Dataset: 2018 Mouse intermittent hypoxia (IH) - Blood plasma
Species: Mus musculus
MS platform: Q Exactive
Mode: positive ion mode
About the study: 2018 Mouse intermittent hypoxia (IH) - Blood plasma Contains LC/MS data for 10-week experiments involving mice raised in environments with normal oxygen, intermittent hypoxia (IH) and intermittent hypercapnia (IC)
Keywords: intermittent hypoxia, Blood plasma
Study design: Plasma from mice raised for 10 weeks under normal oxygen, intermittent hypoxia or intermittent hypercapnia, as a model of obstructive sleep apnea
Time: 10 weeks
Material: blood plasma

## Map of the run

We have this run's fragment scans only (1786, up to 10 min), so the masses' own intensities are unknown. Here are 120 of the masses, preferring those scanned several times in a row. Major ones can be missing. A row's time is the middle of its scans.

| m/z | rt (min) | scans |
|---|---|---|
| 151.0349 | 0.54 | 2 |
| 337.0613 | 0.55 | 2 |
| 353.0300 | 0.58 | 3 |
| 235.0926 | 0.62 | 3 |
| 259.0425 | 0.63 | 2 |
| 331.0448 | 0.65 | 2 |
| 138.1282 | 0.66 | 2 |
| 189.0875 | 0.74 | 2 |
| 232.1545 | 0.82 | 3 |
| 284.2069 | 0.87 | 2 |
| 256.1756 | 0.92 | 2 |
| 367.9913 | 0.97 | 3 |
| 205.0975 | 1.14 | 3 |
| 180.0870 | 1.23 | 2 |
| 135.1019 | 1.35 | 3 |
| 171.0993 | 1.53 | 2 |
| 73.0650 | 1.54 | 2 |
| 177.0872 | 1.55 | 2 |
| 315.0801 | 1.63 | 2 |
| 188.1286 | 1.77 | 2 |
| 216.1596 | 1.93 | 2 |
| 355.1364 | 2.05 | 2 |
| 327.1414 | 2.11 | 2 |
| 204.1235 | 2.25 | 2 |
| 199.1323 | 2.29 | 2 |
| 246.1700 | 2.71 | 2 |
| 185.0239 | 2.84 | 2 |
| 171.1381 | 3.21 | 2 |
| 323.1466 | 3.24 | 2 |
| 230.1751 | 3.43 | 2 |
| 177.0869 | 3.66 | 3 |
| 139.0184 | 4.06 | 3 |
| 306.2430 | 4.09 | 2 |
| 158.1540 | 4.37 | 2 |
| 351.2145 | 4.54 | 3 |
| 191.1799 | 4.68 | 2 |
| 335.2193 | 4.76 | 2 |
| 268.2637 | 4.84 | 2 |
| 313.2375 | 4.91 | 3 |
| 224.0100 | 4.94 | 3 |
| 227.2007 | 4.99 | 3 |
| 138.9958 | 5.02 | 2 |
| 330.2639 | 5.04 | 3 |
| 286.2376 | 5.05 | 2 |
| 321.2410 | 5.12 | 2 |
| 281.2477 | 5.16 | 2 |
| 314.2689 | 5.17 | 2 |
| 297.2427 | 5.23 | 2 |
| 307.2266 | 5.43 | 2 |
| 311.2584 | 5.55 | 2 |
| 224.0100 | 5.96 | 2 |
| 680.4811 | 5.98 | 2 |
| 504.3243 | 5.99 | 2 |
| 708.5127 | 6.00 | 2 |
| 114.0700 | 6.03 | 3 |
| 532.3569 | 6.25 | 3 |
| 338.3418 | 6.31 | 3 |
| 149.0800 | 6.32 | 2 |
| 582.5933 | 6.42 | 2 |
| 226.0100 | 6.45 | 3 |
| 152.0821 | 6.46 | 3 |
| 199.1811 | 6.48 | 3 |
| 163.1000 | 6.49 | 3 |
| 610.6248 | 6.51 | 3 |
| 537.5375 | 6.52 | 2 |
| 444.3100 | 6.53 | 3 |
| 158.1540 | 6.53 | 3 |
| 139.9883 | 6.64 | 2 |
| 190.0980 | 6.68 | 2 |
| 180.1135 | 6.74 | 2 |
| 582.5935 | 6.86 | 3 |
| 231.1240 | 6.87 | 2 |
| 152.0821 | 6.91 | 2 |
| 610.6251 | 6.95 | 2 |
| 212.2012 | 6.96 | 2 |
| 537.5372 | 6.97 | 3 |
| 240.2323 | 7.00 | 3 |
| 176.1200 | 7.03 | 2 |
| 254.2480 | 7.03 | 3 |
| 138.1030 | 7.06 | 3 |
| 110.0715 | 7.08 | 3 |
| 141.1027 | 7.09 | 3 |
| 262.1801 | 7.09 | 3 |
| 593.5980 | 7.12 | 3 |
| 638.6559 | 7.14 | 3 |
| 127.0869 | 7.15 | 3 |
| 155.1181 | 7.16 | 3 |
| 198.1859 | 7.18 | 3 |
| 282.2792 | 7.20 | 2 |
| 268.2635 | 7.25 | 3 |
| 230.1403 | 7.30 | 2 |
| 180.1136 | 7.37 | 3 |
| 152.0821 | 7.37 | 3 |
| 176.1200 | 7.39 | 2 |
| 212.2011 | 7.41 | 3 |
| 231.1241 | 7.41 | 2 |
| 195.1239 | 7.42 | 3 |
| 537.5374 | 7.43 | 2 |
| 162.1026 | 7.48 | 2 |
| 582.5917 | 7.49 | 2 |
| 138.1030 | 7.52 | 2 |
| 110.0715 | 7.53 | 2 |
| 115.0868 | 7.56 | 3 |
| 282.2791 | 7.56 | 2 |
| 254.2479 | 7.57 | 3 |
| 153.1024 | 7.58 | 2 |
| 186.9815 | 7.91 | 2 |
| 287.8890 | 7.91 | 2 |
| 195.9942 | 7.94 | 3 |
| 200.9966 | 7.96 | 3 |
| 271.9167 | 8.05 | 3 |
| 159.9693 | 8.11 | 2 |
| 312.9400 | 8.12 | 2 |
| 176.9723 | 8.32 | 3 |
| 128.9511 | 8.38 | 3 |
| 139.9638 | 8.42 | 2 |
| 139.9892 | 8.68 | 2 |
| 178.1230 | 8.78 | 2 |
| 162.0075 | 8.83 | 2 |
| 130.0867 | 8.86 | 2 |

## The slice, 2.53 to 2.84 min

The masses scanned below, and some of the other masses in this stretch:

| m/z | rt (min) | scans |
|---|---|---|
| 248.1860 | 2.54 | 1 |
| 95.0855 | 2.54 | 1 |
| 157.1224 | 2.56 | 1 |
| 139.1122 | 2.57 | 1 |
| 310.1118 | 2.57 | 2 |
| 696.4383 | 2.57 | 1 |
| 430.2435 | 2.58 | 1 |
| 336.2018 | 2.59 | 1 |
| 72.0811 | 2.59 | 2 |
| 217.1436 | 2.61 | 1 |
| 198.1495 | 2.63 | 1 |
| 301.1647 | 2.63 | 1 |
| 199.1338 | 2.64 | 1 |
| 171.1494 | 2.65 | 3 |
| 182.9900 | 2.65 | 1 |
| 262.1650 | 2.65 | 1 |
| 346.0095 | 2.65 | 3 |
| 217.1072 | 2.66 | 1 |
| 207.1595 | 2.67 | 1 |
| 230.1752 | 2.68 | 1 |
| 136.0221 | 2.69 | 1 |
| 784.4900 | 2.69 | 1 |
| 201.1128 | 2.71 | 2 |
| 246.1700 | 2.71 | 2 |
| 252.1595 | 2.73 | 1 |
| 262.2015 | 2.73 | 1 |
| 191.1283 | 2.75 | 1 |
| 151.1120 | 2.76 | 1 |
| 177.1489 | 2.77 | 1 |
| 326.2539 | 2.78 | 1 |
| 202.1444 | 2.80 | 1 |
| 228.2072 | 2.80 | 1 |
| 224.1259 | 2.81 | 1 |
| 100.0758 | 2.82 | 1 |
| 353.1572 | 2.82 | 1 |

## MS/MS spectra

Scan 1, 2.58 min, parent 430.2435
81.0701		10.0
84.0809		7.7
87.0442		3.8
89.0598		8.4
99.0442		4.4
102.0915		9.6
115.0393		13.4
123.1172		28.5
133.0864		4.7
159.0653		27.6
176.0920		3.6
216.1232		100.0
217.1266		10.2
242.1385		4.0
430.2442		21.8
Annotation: The ion is C21H36NO8+. Class: Carboxylic acids and derivatives.
Annotated peaks: 430.2442 precursor | 242.1385 C12H20NO4+ | 216.1232 C10H18NO4+ | 159.0653 C7H11O4+ | 133.0864 C6H13O3+ | 123.1172 C9H15+ | 115.0393 C5H7O3+ | 102.0915 C5H12NO+ | 99.0442 C5H7O2+ | 89.0598 C4H9O2+ | 84.0809 C5H10N+ | 81.0701 C6H9+

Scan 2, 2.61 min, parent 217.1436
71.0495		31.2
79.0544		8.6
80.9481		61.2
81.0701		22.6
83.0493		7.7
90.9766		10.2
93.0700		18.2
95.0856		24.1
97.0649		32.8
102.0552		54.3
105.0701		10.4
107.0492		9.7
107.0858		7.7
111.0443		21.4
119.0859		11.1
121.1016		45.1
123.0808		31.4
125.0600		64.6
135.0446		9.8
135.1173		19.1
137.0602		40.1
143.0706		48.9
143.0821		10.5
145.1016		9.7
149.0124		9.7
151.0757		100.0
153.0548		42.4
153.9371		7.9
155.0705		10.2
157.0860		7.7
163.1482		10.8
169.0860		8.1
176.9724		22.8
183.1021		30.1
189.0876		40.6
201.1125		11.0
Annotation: Ion C11H21O4+, likely [M+H]+ of C11H20O4; structure open.
Annotated peaks: 201.1125 C10H17O4+ (loss of CH4) | 183.1021 C10H15O3+ | 169.0860 C9H13O3+ | 157.0860 C8H13O3+ (loss of C3H8O) | 155.0705 C8H11O3+ | 151.0757 C9H11O2+ | 145.1016 C11H13+ | 143.0706 C7H11O3+ (loss of C4H10O) | 137.0602 C8H9O2+ | 135.1173 C10H15+ | 123.0808 C8H11O+ | 121.1016 C9H13+ | 119.0859 C9H11+ | 111.0443 C6H7O2+ | 107.0858 C8H11+ | 107.0492 C7H7O+ | 105.0701 C8H9+ | 97.0649 C6H9O+ | 95.0856 C7H11+ | 93.0700 C7H9+ | 83.0493 C5H7O+ | 81.0701 C6H9+ | 79.0544 C6H7+ | 71.0495 C4H7O+

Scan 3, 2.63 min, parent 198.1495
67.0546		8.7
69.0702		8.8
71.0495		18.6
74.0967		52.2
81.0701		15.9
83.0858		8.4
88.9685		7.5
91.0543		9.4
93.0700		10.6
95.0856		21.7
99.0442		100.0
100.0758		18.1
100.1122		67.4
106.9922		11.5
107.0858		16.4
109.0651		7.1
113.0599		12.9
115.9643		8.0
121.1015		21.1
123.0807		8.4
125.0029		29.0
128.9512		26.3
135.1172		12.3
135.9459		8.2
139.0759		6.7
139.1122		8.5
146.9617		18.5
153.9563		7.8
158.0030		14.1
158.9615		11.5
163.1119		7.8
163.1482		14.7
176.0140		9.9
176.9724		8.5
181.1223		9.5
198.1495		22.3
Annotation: The ion is C11H20NO2+.
Annotated peaks: 198.1495 precursor | 181.1223 C11H17O2+ (loss of NH3) | 163.1119 C11H15O+ (loss of H2O + NH3) | 139.1122 C9H15O+ (loss of C2H5NO) | 139.0759 C8H11O2+ (loss of C3H9N) | 135.1172 C10H15+ (loss of CH5NO2) | 123.0807 C8H11O+ (loss of C3H9NO) | 121.1015 C9H13+ (loss of C2H7NO2) | 113.0599 C6H9O2+ (loss of C5H11N) | 109.0651 C7H9O+ (loss of C4H11NO) | 107.0858 C8H11+ (loss of C3H9NO2) | 100.1122 C6H14N+ (loss of C5H6O2) | 100.0758 C5H10NO+ (loss of C6H10O) | 99.0442 C5H7O2+ (loss of C6H13N) | 95.0856 C7H11+ | 93.0700 C7H9+ | 91.0543 C7H7+ | 83.0858 C6H11+ | 81.0701 C6H9+ | 74.0967 C4H12N+ | 71.0495 C4H7O+ | 69.0702 C5H9+ | 67.0546 C5H7+

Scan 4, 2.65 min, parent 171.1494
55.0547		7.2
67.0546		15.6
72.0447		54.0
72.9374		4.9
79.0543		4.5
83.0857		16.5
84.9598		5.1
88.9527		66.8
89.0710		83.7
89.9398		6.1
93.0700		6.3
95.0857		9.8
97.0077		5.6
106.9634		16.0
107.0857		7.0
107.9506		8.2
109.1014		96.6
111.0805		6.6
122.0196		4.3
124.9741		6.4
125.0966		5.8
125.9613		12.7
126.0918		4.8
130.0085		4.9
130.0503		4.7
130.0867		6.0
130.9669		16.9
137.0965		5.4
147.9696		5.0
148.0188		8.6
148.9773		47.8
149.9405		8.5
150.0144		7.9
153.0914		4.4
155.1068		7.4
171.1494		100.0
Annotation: Ion C9H19N2O+, likely [M+H]+ of C9H18N2O; structure open.
Annotated peaks: 171.1494 precursor | 126.0918 C7H12NO+ (loss of C2H7N) | 125.0966 C8H13O+ (loss of CH6N2) | 111.0805 C7H11O+ (loss of C2H8N2) | 109.1014 C8H13+ (loss of CH6N2O) | 107.0857 C8H11+ | 95.0857 C7H11+ (loss of C2H8N2O) | 93.0700 C7H9+ | 89.0710 C3H9N2O+ (loss of C6H10) | 83.0857 C6H11+ (loss of C3H8N2O) | 79.0543 C6H7+ | 72.0447 C3H6NO+ (loss of C6H13N) | 67.0546 C5H7+ | 55.0547 C4H7+

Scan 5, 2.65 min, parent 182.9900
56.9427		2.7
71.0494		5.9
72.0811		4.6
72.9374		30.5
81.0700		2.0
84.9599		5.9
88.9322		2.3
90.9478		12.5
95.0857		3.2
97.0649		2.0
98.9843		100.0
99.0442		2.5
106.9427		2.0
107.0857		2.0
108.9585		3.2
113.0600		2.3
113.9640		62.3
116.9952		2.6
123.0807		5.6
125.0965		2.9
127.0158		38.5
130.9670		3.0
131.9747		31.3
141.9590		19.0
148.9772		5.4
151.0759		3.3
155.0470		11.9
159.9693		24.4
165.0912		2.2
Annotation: Reads as inorganic or metal-containing ion.

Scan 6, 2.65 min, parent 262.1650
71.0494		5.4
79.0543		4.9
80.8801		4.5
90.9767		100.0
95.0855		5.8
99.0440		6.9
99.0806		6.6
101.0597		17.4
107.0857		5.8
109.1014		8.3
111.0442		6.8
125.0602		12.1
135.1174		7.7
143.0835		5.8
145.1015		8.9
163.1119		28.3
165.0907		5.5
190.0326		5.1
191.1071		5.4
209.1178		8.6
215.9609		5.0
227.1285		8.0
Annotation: Best ion formula, uncertain: C12H24NO5+. This spectrum alone may not be enough to confirm it. Much of the strong signal is not assigned to this ion.

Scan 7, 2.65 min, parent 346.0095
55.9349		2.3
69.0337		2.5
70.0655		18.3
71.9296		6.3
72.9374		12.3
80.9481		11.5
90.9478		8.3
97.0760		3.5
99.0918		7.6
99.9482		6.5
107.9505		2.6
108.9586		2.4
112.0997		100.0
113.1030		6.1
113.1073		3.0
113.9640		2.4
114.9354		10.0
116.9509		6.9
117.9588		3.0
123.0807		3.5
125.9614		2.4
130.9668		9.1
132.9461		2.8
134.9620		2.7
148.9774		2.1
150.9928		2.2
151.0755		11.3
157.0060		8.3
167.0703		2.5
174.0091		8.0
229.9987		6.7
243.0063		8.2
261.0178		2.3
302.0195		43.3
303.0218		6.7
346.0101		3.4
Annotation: Likely iron adduct ion: FeC10H14N2O8+.

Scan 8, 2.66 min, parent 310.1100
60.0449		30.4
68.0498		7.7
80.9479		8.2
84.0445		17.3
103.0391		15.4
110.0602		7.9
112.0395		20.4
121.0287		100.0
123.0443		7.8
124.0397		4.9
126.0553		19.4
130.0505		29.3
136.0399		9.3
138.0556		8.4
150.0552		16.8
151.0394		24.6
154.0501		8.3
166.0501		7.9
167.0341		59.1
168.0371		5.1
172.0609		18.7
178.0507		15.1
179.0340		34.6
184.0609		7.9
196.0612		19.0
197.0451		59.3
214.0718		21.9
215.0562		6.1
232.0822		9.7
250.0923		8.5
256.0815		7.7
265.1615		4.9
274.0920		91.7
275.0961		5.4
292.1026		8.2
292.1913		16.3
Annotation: Low-mass fragments fit 172.0609 C7H10NO4+, 154.0501 C7H8NO3+, 138.0556 C7H8NO2+, 130.0505 C5H8NO3+, 126.0553 C6H8NO2+, 123.0443 C7H7O2+, 112.0395 C5H6NO2+, 110.0602 C6H8NO+, 103.0391 C4H7O3+, 84.0445 C4H6NO+, 68.0498 C4H6N+, 60.0449 C2H6NO+. Possible markers: 84.0445 (glutamate or glutamine fragment).

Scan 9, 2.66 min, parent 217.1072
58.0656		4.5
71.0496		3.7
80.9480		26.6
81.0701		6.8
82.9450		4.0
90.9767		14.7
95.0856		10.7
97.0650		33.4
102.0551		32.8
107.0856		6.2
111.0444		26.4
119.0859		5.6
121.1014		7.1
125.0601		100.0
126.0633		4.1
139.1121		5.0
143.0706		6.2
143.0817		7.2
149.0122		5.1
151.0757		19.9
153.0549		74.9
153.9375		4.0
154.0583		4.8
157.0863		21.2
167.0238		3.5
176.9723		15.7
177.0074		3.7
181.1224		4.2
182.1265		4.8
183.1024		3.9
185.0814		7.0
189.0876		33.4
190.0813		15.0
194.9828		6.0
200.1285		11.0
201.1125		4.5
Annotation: Best ion formula, uncertain: C10H17O5+. This spectrum alone may not be enough to confirm it.
Annotated peaks: 185.0814 C9H13O4+ (loss of CH4O) | 157.0863 C8H13O3+ (loss of C2H4O2) | 153.0549 C8H9O3+ | 151.0757 C9H11O2+ | 143.0706 C7H11O3+ (loss of C3H6O2) | 139.1121 C9H15O+ (loss of CH2O4) | 125.0601 C7H9O2+ (loss of C3H8O3) | 121.1014 C9H13+ (loss of CH4O5) | 119.0859 C9H11+ | 111.0444 C6H7O2+ | 107.0856 C8H11+ | 97.0650 C6H9O+ | 95.0856 C7H11+ | 81.0701 C6H9+

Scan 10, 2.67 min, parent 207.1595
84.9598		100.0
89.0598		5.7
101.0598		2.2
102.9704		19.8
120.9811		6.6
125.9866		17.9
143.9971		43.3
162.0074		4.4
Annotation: Best ion formula, uncertain: C10H23O4+. This spectrum alone may not be enough to confirm it. Much of the strong signal is not assigned to this ion.

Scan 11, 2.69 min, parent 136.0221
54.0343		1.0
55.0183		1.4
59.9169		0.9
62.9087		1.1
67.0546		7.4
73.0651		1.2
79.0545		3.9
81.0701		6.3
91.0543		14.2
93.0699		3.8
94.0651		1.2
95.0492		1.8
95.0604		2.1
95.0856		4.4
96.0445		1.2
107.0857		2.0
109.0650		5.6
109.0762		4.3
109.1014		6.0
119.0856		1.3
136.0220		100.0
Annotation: Unassigned.

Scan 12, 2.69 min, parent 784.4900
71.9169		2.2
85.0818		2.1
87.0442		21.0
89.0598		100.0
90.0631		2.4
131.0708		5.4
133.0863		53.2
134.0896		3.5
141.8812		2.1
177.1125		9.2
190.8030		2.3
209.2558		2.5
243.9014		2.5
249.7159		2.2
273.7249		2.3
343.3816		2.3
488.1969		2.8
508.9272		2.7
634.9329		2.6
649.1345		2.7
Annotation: Likely HO-PEG17-OH, OCCOCCOCCOCCOCCOCCOCCOCCOCCOCCOCCOCCOCCOCCOCCOCCOCCO (C34H70O18, [M+NH4]+). Class: Organooxygen compounds.
Annotated peaks: 177.1125 C8H17O4+ (*CCOCCOCCOCCO) | 133.0863 C6H13O3+ (*CCOCCOCCO) | 131.0708 C6H11O3+ | 89.0598 C4H9O2+ (*CCOCCO) | 87.0442 C4H7O2+
Ranked candidates for C34H70O18 [M+NH4]+: HO-PEG17-OH, OCCOCCOCCOCCOCCOCCOCCOCCOCCOCCOCCOCCOCCOCCOCCOCCOCCO: 86% | other: 14%

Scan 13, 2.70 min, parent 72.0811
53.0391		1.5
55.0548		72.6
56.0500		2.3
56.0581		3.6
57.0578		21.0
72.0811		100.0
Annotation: Best ion formula, uncertain: C4H10N+.
Annotated peaks: 72.0811 precursor | 55.0548 C4H7+ (loss of NH3)

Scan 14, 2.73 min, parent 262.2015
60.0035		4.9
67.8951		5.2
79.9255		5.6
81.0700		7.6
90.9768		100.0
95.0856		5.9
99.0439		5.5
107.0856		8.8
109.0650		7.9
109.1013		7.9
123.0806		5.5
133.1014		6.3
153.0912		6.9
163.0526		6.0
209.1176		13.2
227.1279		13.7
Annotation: Best ion formula, uncertain: C13H28NO4+. This spectrum alone may not be enough to confirm it. Much of the strong signal is not assigned to this ion.

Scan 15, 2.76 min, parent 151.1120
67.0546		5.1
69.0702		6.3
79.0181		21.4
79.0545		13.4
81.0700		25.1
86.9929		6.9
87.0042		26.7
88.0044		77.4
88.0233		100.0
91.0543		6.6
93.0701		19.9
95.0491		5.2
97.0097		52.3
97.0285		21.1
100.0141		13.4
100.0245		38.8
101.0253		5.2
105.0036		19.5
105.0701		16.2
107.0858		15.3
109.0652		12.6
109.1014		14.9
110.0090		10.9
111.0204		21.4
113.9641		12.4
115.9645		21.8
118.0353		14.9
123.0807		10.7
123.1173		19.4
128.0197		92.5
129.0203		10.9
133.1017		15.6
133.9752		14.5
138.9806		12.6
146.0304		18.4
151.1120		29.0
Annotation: The ion is C10H15O+. Much of the strong signal is not assigned to this ion.

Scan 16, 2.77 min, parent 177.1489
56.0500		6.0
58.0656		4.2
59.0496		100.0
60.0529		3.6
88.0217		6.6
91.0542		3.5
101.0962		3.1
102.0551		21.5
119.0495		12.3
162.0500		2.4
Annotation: Ion C9H21O3+, likely [M+H]+ of C9H20O3; structure open. Class: Organooxygen compounds.
Annotated peaks: 59.0496 C3H7O+
Ranked candidates for C9H20O3 [M+H]+: 1-(1-propoxypropan-2-yloxy)propan-2-ol, CCCOCC(C)OCC(C)O: 21% | other: 79%

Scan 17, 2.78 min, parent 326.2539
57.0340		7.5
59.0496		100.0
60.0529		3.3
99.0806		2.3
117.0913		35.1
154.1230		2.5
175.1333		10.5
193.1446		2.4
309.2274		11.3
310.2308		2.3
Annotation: Likely PPG (5), CC(O)COC(C)COC(C)COC(C)COC(C)CO (C15H32O6, [M+NH4]+). Class: Organooxygen compounds.
Annotated peaks: 309.2274 C15H33O6+ (loss of NH3) | 175.1333 C9H19O3+ | 117.0913 C6H13O2+ | 59.0496 C3H7O+ | 57.0340 C3H5O+
Ranked candidates for C15H32O6 [M+NH4]+: PPG (5), CC(O)COC(C)COC(C)COC(C)COC(C)CO: 71% | OCCCOCCCOCCCOCCCOCCCO: 9% | CC(O)COCC(C)OC(C)COCC(C)OC(C)CO: 3% | other: 17%

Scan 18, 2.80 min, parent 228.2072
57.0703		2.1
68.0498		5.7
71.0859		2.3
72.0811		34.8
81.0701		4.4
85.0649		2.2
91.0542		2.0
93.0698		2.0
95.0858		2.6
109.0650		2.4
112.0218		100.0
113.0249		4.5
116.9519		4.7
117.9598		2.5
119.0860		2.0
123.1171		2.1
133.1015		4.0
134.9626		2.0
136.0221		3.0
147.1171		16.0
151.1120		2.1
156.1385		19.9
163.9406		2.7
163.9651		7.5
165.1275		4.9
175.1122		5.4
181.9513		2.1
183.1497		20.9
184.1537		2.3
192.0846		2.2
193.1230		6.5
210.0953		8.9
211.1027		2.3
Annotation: Best ion formula, uncertain: C12H26N3O+. This spectrum alone may not be enough to confirm it. Much of the strong signal is not assigned to this ion.

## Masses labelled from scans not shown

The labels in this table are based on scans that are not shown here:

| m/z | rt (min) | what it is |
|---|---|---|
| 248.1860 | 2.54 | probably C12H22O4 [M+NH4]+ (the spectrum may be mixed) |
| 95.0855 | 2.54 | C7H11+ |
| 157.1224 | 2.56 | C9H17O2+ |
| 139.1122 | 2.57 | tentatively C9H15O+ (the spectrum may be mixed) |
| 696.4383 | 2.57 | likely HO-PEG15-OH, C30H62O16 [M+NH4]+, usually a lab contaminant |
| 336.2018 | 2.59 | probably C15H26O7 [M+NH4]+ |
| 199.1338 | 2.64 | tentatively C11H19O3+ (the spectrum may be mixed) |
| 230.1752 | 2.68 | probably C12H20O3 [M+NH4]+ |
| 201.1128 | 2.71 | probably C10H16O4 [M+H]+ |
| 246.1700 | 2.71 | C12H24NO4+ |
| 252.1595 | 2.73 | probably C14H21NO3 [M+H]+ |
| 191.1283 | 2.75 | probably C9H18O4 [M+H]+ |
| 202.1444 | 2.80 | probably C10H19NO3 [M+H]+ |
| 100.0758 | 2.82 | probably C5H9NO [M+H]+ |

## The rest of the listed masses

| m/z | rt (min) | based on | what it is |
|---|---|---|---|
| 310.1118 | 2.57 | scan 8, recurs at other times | not assigned (perhaps background, or a peak's tail) |
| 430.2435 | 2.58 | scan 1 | C21H36NO8+ |
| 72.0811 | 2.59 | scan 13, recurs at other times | tentatively C4H10N+ (perhaps background, or a peak's tail) |
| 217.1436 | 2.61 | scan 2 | probably C11H20O4 [M+H]+ |
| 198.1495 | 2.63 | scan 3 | C11H20NO2+ |
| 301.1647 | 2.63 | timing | probably [M+H-H2O]+ of the molecule that gives 336.2018 (C15H26O7) |
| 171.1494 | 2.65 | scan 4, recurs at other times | probably C9H18N2O [M+H]+ (perhaps background, or a peak's tail) |
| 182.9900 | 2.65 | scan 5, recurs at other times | probably an inorganic or metal-containing ion (perhaps background, or a peak's tail) |
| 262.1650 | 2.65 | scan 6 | tentatively C12H24NO5+ (the spectrum may be mixed) |
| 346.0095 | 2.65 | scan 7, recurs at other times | probably an iron adduct ion (perhaps background, or a peak's tail) |
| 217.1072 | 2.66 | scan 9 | tentatively C10H17O5+ |
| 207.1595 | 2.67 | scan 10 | tentatively C10H23O4+ (the spectrum may be mixed) |
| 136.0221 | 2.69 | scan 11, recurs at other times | not assigned (perhaps background, or a peak's tail) |
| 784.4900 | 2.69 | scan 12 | likely HO-PEG17-OH, C34H70O18 [M+NH4]+, usually a lab contaminant |
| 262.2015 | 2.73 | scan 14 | tentatively C13H28NO4+ (the spectrum may be mixed) |
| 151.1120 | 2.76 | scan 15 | probably C10H15O+ (the spectrum may be mixed) |
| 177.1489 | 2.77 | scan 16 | probably C9H20O3 [M+H]+ |
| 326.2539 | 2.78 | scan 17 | likely PPG (5), C15H32O6 [M+NH4]+, usually a lab contaminant |
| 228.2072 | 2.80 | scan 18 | tentatively C12H26N3O+ (the spectrum may be mixed) |
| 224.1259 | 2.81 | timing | probably [M+Na]+ of the molecule that gives 202.1444 (C10H19NO3) |
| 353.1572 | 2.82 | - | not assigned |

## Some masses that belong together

- At 2.59 min, 2 masses probably come from one molecule, C15H26O7: 336.2018 [M+NH4]+ and 301.1647 [M+H-H2O]+.
- At 2.80 min, 2 masses probably come from one molecule, C10H19NO3: 202.1444 [M+H]+ and 224.1259 [M+Na]+.